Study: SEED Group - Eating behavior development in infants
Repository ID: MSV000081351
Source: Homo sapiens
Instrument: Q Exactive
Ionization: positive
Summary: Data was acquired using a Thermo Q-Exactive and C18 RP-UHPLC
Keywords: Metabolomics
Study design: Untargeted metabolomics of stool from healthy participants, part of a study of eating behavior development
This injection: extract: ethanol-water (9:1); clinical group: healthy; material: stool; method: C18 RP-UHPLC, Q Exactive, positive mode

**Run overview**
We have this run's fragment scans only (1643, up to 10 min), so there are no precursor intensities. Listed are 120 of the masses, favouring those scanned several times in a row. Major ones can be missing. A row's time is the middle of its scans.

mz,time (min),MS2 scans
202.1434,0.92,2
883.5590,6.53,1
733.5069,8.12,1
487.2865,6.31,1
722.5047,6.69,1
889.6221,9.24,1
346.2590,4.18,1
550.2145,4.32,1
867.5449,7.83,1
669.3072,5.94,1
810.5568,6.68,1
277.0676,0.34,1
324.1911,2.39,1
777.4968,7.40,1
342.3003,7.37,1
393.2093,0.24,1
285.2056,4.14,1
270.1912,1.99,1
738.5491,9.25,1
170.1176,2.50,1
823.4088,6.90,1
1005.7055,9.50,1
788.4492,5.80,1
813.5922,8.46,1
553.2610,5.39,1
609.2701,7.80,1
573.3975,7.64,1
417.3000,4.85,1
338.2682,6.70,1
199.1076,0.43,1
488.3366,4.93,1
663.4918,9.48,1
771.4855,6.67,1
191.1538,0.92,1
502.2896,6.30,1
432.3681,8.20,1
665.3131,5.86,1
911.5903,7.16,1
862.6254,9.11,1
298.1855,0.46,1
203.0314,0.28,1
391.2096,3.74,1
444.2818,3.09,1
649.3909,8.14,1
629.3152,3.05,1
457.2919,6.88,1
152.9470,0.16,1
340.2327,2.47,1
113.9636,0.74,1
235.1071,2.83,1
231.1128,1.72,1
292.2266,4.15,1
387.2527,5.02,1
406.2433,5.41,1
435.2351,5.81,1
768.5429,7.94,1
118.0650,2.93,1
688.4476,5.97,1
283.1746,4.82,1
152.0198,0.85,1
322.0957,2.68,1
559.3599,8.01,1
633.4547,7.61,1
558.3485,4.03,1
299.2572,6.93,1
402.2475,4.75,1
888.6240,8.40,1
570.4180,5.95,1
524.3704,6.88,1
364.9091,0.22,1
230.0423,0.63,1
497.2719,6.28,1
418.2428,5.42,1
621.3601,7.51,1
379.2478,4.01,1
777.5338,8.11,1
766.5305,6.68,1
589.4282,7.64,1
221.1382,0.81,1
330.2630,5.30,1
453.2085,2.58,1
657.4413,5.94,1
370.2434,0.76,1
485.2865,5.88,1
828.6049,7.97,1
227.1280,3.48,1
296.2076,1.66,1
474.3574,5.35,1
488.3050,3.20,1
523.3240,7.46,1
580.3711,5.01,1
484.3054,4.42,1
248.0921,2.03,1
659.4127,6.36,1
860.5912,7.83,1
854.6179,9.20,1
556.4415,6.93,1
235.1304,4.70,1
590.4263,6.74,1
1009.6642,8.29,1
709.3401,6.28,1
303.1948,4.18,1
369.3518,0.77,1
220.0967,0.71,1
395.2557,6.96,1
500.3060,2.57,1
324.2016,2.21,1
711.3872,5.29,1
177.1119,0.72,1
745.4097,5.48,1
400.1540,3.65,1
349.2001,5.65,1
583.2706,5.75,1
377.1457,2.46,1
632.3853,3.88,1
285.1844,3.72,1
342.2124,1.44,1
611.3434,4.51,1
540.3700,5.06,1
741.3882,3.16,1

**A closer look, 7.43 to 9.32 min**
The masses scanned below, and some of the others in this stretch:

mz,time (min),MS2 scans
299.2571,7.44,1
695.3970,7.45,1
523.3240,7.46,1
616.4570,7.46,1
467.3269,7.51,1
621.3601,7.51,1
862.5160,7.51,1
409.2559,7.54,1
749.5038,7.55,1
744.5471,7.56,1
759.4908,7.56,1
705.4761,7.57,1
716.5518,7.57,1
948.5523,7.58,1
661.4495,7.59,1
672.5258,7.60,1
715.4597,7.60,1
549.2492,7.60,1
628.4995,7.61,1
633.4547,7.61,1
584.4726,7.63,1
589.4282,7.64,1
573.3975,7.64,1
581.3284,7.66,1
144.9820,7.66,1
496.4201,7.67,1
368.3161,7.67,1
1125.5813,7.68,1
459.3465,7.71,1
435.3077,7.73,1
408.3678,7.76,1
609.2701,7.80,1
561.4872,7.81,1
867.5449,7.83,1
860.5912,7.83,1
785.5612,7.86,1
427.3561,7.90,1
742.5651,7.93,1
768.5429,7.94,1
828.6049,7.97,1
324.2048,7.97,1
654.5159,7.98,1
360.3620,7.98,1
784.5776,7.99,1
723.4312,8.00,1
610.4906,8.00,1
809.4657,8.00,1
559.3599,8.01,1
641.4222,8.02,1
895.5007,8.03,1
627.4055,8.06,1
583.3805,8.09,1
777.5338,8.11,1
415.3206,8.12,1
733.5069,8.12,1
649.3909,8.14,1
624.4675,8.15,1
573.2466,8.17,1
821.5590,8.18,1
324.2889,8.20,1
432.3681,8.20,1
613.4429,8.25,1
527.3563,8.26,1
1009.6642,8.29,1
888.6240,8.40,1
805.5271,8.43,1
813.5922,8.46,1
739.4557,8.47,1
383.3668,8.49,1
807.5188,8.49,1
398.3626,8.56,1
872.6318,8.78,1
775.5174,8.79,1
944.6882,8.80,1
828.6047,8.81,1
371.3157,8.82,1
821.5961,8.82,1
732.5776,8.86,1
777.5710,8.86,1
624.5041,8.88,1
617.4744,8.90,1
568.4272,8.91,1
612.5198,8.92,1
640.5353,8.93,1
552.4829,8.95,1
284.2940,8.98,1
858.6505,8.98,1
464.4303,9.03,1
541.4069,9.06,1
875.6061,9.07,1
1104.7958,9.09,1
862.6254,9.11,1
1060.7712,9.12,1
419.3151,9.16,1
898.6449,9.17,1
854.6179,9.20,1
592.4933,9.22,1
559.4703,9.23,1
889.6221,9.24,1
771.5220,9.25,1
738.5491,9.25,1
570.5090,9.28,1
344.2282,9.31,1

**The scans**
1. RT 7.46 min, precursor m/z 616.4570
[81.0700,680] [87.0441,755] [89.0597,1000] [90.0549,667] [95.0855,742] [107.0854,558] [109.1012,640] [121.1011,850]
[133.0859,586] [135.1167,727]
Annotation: Tentative composition C37H62NO6+.
Peak assignments: m/z 81.0700 C6H9+; m/z 87.0441 C4H7O2+; m/z 90.0549 C3H8NO2+; m/z 95.0855 C7H11+; m/z 107.0854 C8H11+; m/z 109.1012 C8H13+; m/z 121.1011 C9H13+; m/z 135.1167 C10H15+

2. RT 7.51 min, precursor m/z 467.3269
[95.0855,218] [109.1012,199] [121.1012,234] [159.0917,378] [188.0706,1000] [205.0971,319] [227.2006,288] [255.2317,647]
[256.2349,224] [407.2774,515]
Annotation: [M+H]+ of FA 18:2 amide of tryptophan, C29H42N2O3; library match, given at the level the spectrum supports. Double-bond position and branching are not determined. (N-acyl amide).
Peak assignments: m/z 95.0855 C7H11+; m/z 109.1012 C8H13+; m/z 121.1012 C9H13+; m/z 159.0917 C10H11N2+; m/z 188.0706 C11H10NO2+; m/z 205.0971 C11H13N2O2+; m/z 227.2006 C14H27O2+; m/z 255.2317 C16H31O2+

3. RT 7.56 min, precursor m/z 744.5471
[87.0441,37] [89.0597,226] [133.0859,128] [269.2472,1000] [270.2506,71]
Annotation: Ion C37H78NO13+, likely [M+NH4]+ of C37H74O13; structure open.
Peak assignments: m/z 89.0597 C4H9O2+; m/z 269.2472 C17H33O2+
Possible structures for C37H74O13 [M+NH4]+ (probability): CCCCCCCCCCCCCCC(=O)OCCOCCOCCOCCOCCOCCOCCOCCOCCOCCOCCO (in silico), p=0.19; not listed, p=0.81

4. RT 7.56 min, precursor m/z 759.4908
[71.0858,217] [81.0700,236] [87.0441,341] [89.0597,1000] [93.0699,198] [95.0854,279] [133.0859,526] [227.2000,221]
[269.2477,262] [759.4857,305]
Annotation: Tentative composition C38H72NaO13+. This ion alone may not settle the call.
Peak assignments: m/z 71.0858 C5H11+; m/z 81.0700 C6H9+; m/z 87.0441 C4H7O2+; m/z 89.0597 C4H9O2+; m/z 93.0699 C7H9+; m/z 95.0854 C7H11+; m/z 227.2000 C14H27O2+; m/z 269.2477 C17H33O2+; m/z 759.4857 C38H72NaO13+ precursor

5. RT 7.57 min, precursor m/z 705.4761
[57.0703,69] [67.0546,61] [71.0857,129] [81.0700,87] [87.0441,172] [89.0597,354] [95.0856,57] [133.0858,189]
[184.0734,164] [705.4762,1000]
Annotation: Low-mass fragments fit 95.0856 C7H11+, 89.0597 C4H9O2+, 87.0441 C4H7O2+, 81.0700 C6H9+, 71.0857 C5H11+, 67.0546 C5H7+, 57.0703 C4H9+. Tentative formulas, best first: C37H69O12+ 0.43.

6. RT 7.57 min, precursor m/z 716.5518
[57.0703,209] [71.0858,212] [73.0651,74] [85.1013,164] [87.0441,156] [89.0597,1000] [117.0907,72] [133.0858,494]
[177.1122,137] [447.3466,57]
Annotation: Tentatively CCCCCCCCCCCCCCOCCOCCOCCOCCOCCOCCOCCOCCOCCOCCOCCO or a related isomer (C36H74O12, [M+NH4]+). Likely class: Organooxygen compounds.
Peak assignments: m/z 57.0703 C4H9+; m/z 71.0858 C5H11+; m/z 73.0651 C4H9O+; m/z 85.1013 C6H13+; m/z 87.0441 C4H7O2+; m/z 89.0597 C4H9O2+; m/z 117.0907 C6H13O2+; m/z 177.1122 C8H17O4+

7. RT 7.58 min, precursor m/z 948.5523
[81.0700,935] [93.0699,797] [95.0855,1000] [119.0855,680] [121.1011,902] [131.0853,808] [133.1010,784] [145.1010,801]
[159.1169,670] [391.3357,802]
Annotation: Ion C47H82NO18+, likely [M+NH4]+ of C47H78O18; structure open.
Peak assignments: m/z 81.0700 C6H9+; m/z 93.0699 C7H9+; m/z 95.0855 C7H11+; m/z 119.0855 C9H11+; m/z 121.1011 C9H13+; m/z 131.0853 C10H11+; m/z 145.1010 C11H13+; m/z 159.1169 C12H15+; m/z 391.3357 C29H43+

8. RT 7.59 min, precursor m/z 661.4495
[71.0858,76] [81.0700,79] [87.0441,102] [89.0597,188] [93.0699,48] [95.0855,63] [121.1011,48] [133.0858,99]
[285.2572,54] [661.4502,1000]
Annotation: Tentative composition C35H65O11+. This scan alone may not settle the call.
Peak assignments: m/z 71.0858 C5H11+; m/z 81.0700 C6H9+; m/z 87.0441 C4H7O2+; m/z 89.0597 C4H9O2+; m/z 93.0699 C7H9+; m/z 95.0855 C7H11+; m/z 121.1011 C9H13+; m/z 285.2572 C21H33+; m/z 661.4502 C35H65O11+ precursor
Possible structures for C35H64O11 [M+H]+ (probability): CCCCCCCCCc1ccc(OCCOCCOCCOCCOCCOCCOCCOCCOCCOCCO)cc1, p=0.27; CCCCCCCCCc1ccccc1OCCOCCOCCOCCOCCOCCOCCOCCOCCOCCO, p=0.03; not listed, p=0.70

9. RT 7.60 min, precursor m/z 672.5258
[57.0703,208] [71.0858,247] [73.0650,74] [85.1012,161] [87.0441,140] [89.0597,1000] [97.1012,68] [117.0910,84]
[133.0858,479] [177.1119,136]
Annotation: Tentatively CCCCCCCCCCCCCCOCCOCCOCCOCCOCCOCCOCCOCCOCCOCCO or a related isomer (C34H70O11, [M+NH4]+). Likely class: Organooxygen compounds.
Peak assignments: m/z 57.0703 C4H9+; m/z 71.0858 C5H11+; m/z 73.0650 C4H9O+; m/z 85.1012 C6H13+; m/z 87.0441 C4H7O2+; m/z 89.0597 C4H9O2+; m/z 97.1012 C7H13+; m/z 117.0910 C6H13O2+; m/z 177.1119 C8H17O4+

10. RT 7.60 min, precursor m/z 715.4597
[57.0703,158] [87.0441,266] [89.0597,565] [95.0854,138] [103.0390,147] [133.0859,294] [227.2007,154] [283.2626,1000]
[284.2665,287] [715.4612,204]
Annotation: Ion C36H68NaO12+, likely [M+Na]+ of C36H68O12; structure open. This ion alone may not settle the call.
Peak assignments: m/z 57.0703 C4H9+; m/z 87.0441 C4H7O2+; m/z 89.0597 C4H9O2+; m/z 95.0854 C7H11+; m/z 103.0390 C4H7O3+; m/z 227.2007 C14H27O2+; m/z 283.2626 C18H35O2+; m/z 715.4612 C36H68NaO12+ precursor

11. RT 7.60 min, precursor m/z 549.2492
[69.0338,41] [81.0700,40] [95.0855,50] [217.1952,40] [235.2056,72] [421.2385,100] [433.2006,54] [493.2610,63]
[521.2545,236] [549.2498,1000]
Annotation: Neutral losses: CO to 521.2545. Tentative formulas, best first: C32H37O8+ 0.66; C33H33N4O4+ 0.10. Under C32H37O8+: fragment formulas: 521.2545 C31H37O7+, 493.2610 C30H37O6+, 433.2006 C27H29O5+, 421.2385 C27H33O4+, 235.2056 C16H27O+, 217.1952 C16H25+, 95.0855 C7H11+, 81.0700 C6H9+, 69.0338 C4H5O+.

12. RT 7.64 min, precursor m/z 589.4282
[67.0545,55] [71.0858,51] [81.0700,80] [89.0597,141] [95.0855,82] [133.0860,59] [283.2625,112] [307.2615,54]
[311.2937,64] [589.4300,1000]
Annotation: Tentative composition C30H62NaO9+. This ion alone may not settle the call.
Peak assignments: m/z 67.0545 C5H7+; m/z 71.0858 C5H11+; m/z 81.0700 C6H9+; m/z 89.0597 C4H9O2+; m/z 95.0855 C7H11+; m/z 283.2625 C18H35O2+; m/z 311.2937 C20H39O2+; m/z 589.4300 C30H62NaO9+ precursor

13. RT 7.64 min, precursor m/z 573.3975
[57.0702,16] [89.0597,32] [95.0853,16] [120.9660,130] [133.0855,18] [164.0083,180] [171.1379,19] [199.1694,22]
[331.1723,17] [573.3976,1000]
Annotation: Ion C29H58NaO9+, likely [M+Na]+ of C29H58O9; structure open. This ion alone may not settle the call.
Peak assignments: m/z 57.0702 C4H9+; m/z 89.0597 C4H9O2+; m/z 95.0853 C7H11+; m/z 171.1379 C10H19O2+; m/z 199.1694 C12H23O2+; m/z 331.1723 C14H28NaO7+; m/z 573.3976 C29H58NaO9+ precursor

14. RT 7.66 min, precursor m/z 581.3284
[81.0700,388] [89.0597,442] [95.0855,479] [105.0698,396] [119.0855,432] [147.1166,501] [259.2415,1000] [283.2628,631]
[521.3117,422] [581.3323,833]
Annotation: Low-mass fragments fit 147.1166 C11H15+, 119.0855 C9H11+, 105.0698 C8H9+, 95.0855 C7H11+, 89.0597 C4H9O2+, 81.0700 C6H9+. Tentative formulas, best first: C31H49O10+ 0.16.

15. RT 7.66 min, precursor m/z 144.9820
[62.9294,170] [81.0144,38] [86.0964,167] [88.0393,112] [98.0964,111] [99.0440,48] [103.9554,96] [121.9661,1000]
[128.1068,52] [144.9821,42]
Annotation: Likely inorganic or metal-containing ion.

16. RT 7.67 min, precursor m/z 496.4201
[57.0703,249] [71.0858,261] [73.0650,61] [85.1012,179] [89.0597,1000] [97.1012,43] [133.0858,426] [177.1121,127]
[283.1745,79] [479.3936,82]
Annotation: Tentatively 3,6,9,12,15,18-Hexaoxadotriacontan-1-ol, CCCCCCCCCCCCCCOCCOCCOCCOCCOCCOCCO or a related isomer (C26H54O7, [M+NH4]+). Likely class: Organooxygen compounds.
Peak assignments: m/z 57.0703 C4H9+; m/z 71.0858 C5H11+; m/z 73.0650 C4H9O+; m/z 85.1012 C6H13+; m/z 97.1012 C7H13+; m/z 283.1745 C12H27O7+; m/z 479.3936 C26H55O7+ (NH3 lost)

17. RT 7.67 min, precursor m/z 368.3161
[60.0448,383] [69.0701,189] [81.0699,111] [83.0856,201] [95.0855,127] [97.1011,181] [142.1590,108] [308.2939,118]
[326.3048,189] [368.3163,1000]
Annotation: Composition C22H42NO3+; not identified further.
Peak assignments: m/z 60.0448 C2H6NO+; m/z 69.0701 C5H9+; m/z 81.0699 C6H9+; m/z 83.0856 C6H11+; m/z 95.0855 C7H11+; m/z 97.1011 C7H13+; m/z 142.1590 C9H20N+; m/z 308.2939 C20H38NO+ (C2H4O2 lost); m/z 326.3048 C20H40NO2+ (C2H2O lost); m/z 368.3163 C22H42NO3+ precursor

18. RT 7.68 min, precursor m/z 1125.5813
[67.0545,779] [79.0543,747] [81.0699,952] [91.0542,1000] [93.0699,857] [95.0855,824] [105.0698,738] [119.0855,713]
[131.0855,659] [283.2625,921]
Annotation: Low-mass fragments fit 131.0855 C10H11+, 119.0855 C9H11+, 105.0698 C8H9+, 95.0855 C7H11+, 93.0699 C7H9+, 91.0542 C7H7+, 81.0699 C6H9+, 79.0543 C6H7+, 67.0545 C5H7+.

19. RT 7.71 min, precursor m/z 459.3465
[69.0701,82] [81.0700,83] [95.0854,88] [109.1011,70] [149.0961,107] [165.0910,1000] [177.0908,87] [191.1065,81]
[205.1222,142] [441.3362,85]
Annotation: Composition C29H47O4+; not identified further. Likely class: Prenol lipids.
Peak assignments: m/z 69.0701 C5H9+; m/z 81.0700 C6H9+; m/z 95.0854 C7H11+; m/z 109.1011 C8H13+; m/z 149.0961 C10H13O+; m/z 165.0910 C10H13O2+; m/z 177.0908 C11H13O2+; m/z 191.1065 C12H15O2+; m/z 205.1222 C13H17O2+; m/z 441.3362 C29H45O3+ (H2O lost)

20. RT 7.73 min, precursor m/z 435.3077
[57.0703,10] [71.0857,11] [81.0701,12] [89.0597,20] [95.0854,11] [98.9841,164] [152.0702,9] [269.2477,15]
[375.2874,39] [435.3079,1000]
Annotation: Ion C24H44NaO5+, likely [M+Na]+ of C24H44O5; structure open.
Peak assignments: m/z 57.0703 C4H9+; m/z 71.0857 C5H11+; m/z 81.0701 C6H9+; m/z 95.0854 C7H11+; m/z 269.2477 C17H33O2+; m/z 375.2874 C22H40NaO3+ (C2H4O2 lost); m/z 435.3079 C24H44NaO5+ precursor

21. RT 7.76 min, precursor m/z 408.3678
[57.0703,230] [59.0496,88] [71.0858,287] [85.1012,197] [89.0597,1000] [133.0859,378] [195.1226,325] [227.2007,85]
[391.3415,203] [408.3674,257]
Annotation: Tentatively 2-[2-[2-(2-tetradecoxyethoxy)ethoxy]ethoxy]ethanol, CCCCCCCCCCCCCCOCCOCCOCCOCCO or a related isomer (C22H46O5, [M+NH4]+). Likely class: Organooxygen compounds.
Peak assignments: m/z 57.0703 C4H9+; m/z 59.0496 C3H7O+; m/z 71.0858 C5H11+; m/z 85.1012 C6H13+; m/z 195.1226 C8H19O5+; m/z 391.3415 C22H47O5+ (NH3 lost); m/z 408.3674 C22H50NO5+ precursor

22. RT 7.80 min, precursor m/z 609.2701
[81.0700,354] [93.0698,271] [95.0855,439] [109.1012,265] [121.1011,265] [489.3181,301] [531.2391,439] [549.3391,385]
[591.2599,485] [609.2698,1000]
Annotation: Neutral losses: H2O to 591.2599. Tentative formulas, best first: C29H46NaO10S+ 0.70. Top candidate: [M+Na]+ of C29H46O10S. Under C29H46NaO10S+: fragments: 591.2599 C29H44NaO9S+, 489.3181 C27H46NaO6+, 121.1011 C9H13+, 109.1012 C8H13+, 95.0855 C7H11+, 93.0698 C7H9+, 81.0700 C6H9+.

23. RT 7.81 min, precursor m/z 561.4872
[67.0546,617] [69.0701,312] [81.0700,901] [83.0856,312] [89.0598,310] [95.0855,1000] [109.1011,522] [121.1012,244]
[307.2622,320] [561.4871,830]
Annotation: Composition C36H65O4+; not identified further.
Peak assignments: m/z 67.0546 C5H7+; m/z 69.0701 C5H9+; m/z 81.0700 C6H9+; m/z 83.0856 C6H11+; m/z 95.0855 C7H11+; m/z 109.1011 C8H13+; m/z 121.1012 C9H13+; m/z 307.2622 C20H35O2+; m/z 561.4871 C36H65O4+ precursor

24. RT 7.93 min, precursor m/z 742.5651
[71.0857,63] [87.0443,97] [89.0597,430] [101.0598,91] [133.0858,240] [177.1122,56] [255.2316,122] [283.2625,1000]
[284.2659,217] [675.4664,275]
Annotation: Low-mass fragments fit 101.0598 C5H9O2+, 89.0597 C4H9O2+, 87.0443 C4H7O2+, 71.0857 C5H11+. Tentative formulas, best first: C38H80NO12+ 0.11.

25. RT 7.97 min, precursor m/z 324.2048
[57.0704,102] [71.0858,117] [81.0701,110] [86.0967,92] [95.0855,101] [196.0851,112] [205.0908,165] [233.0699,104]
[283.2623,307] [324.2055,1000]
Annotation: Low-mass fragments fit 95.0855 C7H11+, 86.0967 C5H12N+, 81.0701 C6H9+, 71.0858 C5H11+, 57.0704 C4H9+.

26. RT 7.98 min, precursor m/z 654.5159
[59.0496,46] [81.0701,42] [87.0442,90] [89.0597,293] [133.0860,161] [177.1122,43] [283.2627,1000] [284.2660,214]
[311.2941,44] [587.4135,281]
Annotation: Ion C34H72NO10+, likely [M+NH4]+ of C34H68O10; structure open.
Peak assignments: m/z 59.0496 C3H7O+; m/z 81.0701 C6H9+; m/z 87.0442 C4H7O2+; m/z 283.2627 C18H35O2+; m/z 311.2941 C20H39O2+

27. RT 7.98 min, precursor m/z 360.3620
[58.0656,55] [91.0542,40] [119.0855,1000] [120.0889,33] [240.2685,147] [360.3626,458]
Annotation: Composition C25H46N+; not identified further.
Peak assignments: m/z 58.0656 C3H8N+; m/z 119.0855 C9H11+; m/z 240.2685 C16H34N+; m/z 360.3626 C25H46N+ precursor

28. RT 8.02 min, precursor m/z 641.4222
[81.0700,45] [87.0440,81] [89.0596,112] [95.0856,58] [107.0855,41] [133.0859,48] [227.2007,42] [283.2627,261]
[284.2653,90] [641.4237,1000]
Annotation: Low-mass fragments fit 107.0855 C8H11+, 95.0856 C7H11+, 89.0596 C4H9O2+, 87.0440 C4H7O2+, 81.0700 C6H9+.

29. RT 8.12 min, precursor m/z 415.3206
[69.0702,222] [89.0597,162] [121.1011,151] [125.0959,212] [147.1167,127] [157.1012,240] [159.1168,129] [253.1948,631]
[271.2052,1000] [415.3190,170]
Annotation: Level 3: C27H42O3 | [M+H]+ | diosgenin or isomer | C12CC3C4CC=C5CC(O)CCC5(C)C4CCC3(C)C1C(C)C1(CCC(C)CO1)O2.
Peak assignments: m/z 121.1011 C9H13+; m/z 147.1167 C11H15+; m/z 157.1012 C12H13+; m/z 159.1168 C12H15+; m/z 253.1948 C19H25+; m/z 271.2052 C19H27O+; m/z 415.3190 C27H43O3+ precursor

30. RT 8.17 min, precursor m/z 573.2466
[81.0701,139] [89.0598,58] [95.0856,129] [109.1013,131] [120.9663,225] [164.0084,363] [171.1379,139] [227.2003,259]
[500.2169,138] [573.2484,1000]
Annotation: Low-mass fragments fit 109.1013 C8H13+, 95.0856 C7H11+, 89.0598 C4H9O2+, 81.0701 C6H9+.

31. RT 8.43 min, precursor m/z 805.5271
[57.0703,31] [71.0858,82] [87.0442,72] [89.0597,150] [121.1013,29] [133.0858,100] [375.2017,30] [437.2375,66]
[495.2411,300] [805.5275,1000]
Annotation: Ion C40H78NaO14+, likely [M+Na]+ of C40H78O14; structure open.
Peak assignments: m/z 57.0703 C4H9+; m/z 71.0858 C5H11+; m/z 87.0442 C4H7O2+; m/z 89.0597 C4H9O2+; m/z 121.1013 C9H13+; m/z 375.2017 C18H31O8+; m/z 805.5275 C40H78NaO14+ precursor
Possible structures for C40H78O14 [M+Na]+ (probability): CCCCCCCCCCCCCCCCCC(=O)OCCOCCOCCOCCOCCOCCOCCOCCOCCOCCOCC(=O)O, p=0.48; not listed, p=0.52

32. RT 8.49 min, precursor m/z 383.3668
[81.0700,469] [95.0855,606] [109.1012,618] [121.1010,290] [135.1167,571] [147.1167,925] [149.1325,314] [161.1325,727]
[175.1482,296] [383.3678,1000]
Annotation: Composition C28H47+; not identified further.
Peak assignments: m/z 81.0700 C6H9+; m/z 95.0855 C7H11+; m/z 109.1012 C8H13+; m/z 121.1010 C9H13+; m/z 135.1167 C10H15+; m/z 147.1167 C11H15+; m/z 149.1325 C11H17+; m/z 161.1325 C12H17+; m/z 175.1482 C13H19+; m/z 383.3678 C28H47+ precursor
Possible structures (probability): Campesterol, CC(C)C(C)CCC(C)C1CCC2C3CC=C4CC(O)CCC4(C)C3CCC12C as [M+H-H2O]+, p=0.26; 6alpha-hydroxycampestanol, CC(C)C(C)CCC(C)C1CCC2C3CC(O)C4CC(O)CCC4(C)C3CCC12C as [M+H-2H2O]+, p=0.04; not listed, p=0.70

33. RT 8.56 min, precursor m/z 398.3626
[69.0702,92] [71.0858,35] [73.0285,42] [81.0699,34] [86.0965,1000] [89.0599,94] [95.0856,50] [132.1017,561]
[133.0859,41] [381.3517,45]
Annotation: Level 2: C24H47NO3 | [M+H]+ | CCCCCCCCCCCCCCCCCC(=O)NC(CC(C)C)C(=O)O Branching and double-bond position are not determined by this spectrum.
Peak assignments: m/z 71.0858 C5H11+; m/z 81.0699 C6H9+; m/z 86.0965 C5H12N+; m/z 95.0856 C7H11+; m/z 132.1017 C6H14NO2+

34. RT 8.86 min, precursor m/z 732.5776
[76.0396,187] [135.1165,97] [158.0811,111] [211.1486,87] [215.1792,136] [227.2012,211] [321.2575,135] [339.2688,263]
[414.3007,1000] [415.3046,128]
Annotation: Ion C44H78NO7+, likely [M+H]+ of C44H77NO7; structure open.
Peak assignments: m/z 76.0396 C2H6NO2+; m/z 135.1165 C10H15+; m/z 158.0811 C7H12NO3+; m/z 211.1486 C16H19+; m/z 215.1792 C16H23+; m/z 227.2012 C14H27O2+; m/z 321.2575 C24H33+; m/z 339.2688 C24H35O+; m/z 414.3007 C26H40NO3+
Possible structures for C44H77NO7 [M+H]+ (probability): CCCCCCC(O)CCCCCCCCCCC(=O)OC1CCC2(C)C(CCC3C2CC(O)C2(C)C(C(C)CCC(=O)NCC(=O)O)CCC32)C1 (in silico), p=0.22; not listed, p=0.78

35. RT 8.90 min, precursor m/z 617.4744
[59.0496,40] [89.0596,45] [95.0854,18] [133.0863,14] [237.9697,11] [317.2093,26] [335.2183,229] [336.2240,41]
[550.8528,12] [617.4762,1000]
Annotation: Ion C36H66NaO6+, likely [M+Na]+ of C36H66O6; structure open.
Peak assignments: m/z 59.0496 C3H7O+; m/z 95.0854 C7H11+; m/z 335.2183 C18H32NaO4+; m/z 617.4762 C36H66NaO6+ precursor

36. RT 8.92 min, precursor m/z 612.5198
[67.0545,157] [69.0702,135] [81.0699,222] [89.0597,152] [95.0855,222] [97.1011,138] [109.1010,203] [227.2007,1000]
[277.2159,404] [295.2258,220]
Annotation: Elutes with scan 35, and the two masses fit one molecule, C36H66O6, as [M+Na]+ there and [M+NH4]+ here. Likely the lipid FA 36:3;O4 (C36H66O6, [M+NH4]+). This scan alone may not settle the call.
Peak assignments: m/z 67.0545 C5H7+; m/z 69.0702 C5H9+; m/z 81.0699 C6H9+; m/z 95.0855 C7H11+; m/z 97.1011 C7H13+; m/z 109.1010 C8H13+; m/z 227.2007 C14H27O2+; m/z 277.2159 C18H29O2+; m/z 295.2258 C18H31O3+

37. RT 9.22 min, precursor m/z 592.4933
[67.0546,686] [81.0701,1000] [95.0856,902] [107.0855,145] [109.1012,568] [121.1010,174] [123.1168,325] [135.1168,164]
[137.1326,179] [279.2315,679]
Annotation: Ion C36H66NO5+, likely [M+NH4]+ of C36H62O5; structure open.
Peak assignments: m/z 67.0546 C5H7+; m/z 81.0701 C6H9+; m/z 95.0856 C7H11+; m/z 107.0855 C8H11+; m/z 109.1012 C8H13+; m/z 121.1010 C9H13+; m/z 123.1168 C9H15+; m/z 135.1168 C10H15+; m/z 137.1326 C10H17+; m/z 279.2315 C18H31O2+

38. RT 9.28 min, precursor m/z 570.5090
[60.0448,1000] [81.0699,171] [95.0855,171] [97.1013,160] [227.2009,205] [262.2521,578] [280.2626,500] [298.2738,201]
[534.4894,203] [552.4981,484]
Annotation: Ion C34H68NO5+, likely [M+H]+ of C34H67NO5; structure open.
Peak assignments: m/z 60.0448 C2H6NO+; m/z 81.0699 C6H9+; m/z 95.0855 C7H11+; m/z 97.1013 C7H13+; m/z 227.2009 C14H27O2+; m/z 262.2521 C18H32N+; m/z 280.2626 C18H34NO+; m/z 298.2738 C18H36NO2+; m/z 534.4894 C34H64NO3+ (2 H2O lost); m/z 552.4981 C34H66NO4+ (H2O lost)

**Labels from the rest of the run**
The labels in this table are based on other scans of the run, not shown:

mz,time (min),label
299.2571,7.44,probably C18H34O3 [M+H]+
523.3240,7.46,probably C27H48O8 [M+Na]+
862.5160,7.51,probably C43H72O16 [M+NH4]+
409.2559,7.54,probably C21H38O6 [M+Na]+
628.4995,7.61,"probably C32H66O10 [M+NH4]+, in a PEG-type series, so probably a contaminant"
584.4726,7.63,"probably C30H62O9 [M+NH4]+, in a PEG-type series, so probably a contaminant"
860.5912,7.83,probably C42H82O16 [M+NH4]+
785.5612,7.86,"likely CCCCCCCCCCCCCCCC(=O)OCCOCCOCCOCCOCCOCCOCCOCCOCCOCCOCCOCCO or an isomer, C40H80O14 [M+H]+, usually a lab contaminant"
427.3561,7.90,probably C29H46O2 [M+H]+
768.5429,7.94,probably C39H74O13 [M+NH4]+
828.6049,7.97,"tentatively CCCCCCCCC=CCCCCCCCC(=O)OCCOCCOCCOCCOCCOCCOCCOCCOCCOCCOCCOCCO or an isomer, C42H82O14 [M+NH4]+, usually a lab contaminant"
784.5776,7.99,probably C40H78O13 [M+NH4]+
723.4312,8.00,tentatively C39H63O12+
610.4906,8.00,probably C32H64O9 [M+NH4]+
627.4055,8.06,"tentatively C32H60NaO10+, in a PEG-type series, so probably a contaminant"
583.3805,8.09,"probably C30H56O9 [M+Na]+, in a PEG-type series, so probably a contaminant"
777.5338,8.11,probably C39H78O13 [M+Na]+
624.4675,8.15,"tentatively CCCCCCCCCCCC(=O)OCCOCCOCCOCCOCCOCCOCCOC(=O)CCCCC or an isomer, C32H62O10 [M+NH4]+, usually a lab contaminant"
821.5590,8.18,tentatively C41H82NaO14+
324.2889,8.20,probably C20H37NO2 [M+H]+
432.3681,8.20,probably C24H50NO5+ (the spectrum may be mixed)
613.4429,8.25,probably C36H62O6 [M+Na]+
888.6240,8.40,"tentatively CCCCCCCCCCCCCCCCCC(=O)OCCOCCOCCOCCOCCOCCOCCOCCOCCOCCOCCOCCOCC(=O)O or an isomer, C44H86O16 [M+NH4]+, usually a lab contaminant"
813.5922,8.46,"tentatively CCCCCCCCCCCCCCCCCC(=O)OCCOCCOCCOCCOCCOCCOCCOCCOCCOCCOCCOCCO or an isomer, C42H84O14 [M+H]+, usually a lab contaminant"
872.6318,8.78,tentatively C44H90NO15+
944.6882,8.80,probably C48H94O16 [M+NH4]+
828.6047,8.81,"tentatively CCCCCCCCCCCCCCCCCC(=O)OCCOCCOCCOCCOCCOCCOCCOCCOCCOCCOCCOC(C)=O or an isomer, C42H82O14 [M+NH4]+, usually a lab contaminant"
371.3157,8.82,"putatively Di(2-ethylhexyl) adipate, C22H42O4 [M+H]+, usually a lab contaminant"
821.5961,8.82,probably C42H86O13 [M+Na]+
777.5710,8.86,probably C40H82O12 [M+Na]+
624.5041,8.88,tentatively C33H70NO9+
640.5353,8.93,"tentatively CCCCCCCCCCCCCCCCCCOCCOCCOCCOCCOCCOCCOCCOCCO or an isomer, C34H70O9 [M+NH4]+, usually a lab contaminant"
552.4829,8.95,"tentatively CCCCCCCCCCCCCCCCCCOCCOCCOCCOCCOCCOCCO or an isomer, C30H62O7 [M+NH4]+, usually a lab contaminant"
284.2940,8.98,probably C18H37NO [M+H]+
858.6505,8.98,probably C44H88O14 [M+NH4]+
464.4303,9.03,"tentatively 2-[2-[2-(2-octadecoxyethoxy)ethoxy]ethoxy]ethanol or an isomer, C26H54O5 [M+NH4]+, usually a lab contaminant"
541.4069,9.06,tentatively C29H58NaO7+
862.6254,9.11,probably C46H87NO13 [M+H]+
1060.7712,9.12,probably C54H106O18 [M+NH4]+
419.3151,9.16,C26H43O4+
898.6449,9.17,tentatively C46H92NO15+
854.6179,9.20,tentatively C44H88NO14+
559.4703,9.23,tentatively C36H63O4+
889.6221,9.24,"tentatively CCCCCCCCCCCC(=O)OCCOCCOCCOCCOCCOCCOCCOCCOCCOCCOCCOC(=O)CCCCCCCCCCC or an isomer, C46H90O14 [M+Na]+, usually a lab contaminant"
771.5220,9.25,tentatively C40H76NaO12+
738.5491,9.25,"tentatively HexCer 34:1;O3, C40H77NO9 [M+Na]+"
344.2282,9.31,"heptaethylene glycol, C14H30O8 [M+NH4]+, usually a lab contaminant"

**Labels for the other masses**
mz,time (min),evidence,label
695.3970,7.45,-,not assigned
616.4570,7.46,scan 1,tentatively C37H62NO6+
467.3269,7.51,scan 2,"putatively FA 18:2 amide of tryptophan, C29H42N2O3 [M+H]+"
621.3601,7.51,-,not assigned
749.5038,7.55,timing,probably [M+Na]+ of the molecule that gives 744.5471 (C37H74O13)
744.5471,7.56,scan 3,probably C37H74O13 [M+NH4]+
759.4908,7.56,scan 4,tentatively C38H72NaO13+
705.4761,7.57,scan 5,not assigned
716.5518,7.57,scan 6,"tentatively CCCCCCCCCCCCCCOCCOCCOCCOCCOCCOCCOCCOCCOCCOCCOCCO or an isomer, C36H74O12 [M+NH4]+, usually a lab contaminant"
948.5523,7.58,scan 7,probably C47H78O18 [M+NH4]+
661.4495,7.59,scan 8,tentatively C35H65O11+
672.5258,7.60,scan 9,"tentatively CCCCCCCCCCCCCCOCCOCCOCCOCCOCCOCCOCCOCCOCCOCCO or an isomer, C34H70O11 [M+NH4]+, usually a lab contaminant"
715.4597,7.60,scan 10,probably C36H68O12 [M+Na]+
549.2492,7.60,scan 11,not assigned
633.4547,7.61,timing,"probably [M+Na]+ of the molecule that gives 628.4995 (C32H66O10), in a PEG-type series, so probably a contaminant"
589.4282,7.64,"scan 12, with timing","probably [M+Na]+ of the molecule that gives 584.4726 (C30H62O9), in a PEG-type series, so probably a contaminant"
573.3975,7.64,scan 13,probably C29H58O9 [M+Na]+
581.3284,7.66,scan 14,not assigned
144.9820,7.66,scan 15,probably an inorganic or metal-containing ion
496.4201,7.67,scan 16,"tentatively 3,6,9,12,15,18-Hexaoxadotriacontan-1-ol or an isomer, C26H54O7 [M+NH4]+, usually a lab contaminant"
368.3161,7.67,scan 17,C22H42NO3+
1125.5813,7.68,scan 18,not assigned
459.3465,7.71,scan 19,C29H47O4+
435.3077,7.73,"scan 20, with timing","probably C24H44O5 [M+Na]+, though it may just be [M+2Na-H]+ of the molecule that gives 408.3678 (C22H46O5), usually a lab contaminant"
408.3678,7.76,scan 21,"tentatively 2-[2-[2-(2-tetradecoxyethoxy)ethoxy]ethoxy]ethanol or an isomer, C22H46O5 [M+NH4]+, usually a lab contaminant"
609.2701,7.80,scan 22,not assigned
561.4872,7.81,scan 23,C36H65O4+
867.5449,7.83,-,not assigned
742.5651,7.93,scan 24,not assigned
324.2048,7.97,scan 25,not assigned
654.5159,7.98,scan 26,probably C34H68O10 [M+NH4]+
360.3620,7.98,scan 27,C25H46N+
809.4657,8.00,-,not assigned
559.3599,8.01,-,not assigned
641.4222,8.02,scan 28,not assigned
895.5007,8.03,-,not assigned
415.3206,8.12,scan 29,"tentatively diosgenin or an isomer, C27H42O3 [M+H]+"
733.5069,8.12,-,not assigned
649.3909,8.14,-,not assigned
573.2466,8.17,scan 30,not assigned
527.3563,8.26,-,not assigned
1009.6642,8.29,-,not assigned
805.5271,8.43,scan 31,probably C40H78O14 [M+Na]+
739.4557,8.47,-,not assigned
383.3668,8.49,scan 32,C28H47+
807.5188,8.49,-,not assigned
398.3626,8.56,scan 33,"putatively CCCCCCCCCCCCCCCCCC(=O)NC(CC(C)C)C(=O)O or an isomer, C24H47NO3 [M+H]+"
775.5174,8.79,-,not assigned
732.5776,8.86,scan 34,probably C44H77NO7 [M+H]+
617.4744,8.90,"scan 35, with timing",probably [M+Na]+ of the molecule that gives 612.5198 (likely FA 36:3;O4)
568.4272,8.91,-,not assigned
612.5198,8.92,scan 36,"likely FA 36:3;O4, C36H66O6 [M+NH4]+"
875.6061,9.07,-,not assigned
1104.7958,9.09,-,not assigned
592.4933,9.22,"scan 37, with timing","probably C36H62O5 [M+NH4]+, though it may just be [M+Na]+ of the molecule that gives 570.5090 (C34H67NO5)"
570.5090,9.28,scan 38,probably C34H67NO5 [M+H]+

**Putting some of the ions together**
- At 7.56 min, 2 masses probably come from one molecule, C37H74O13: 744.5471 [M+NH4]+ and 749.5038 [M+Na]+.
- At 7.61 min, 2 masses probably come from one molecule, C32H66O10, in a PEG-type series, so probably a contaminant: 628.4995 [M+NH4]+ and 633.4547 [M+Na]+.
- At 7.63 min, 2 masses probably come from one molecule, C30H62O9, in a PEG-type series, so probably a contaminant: 584.4726 [M+NH4]+ and 589.4282 [M+Na]+.
- At 8.92 min, 2 masses probably come from one molecule, likely FA 36:3;O4 (C36H66O6): 612.5198 [M+NH4]+ and 617.4744 [M+Na]+.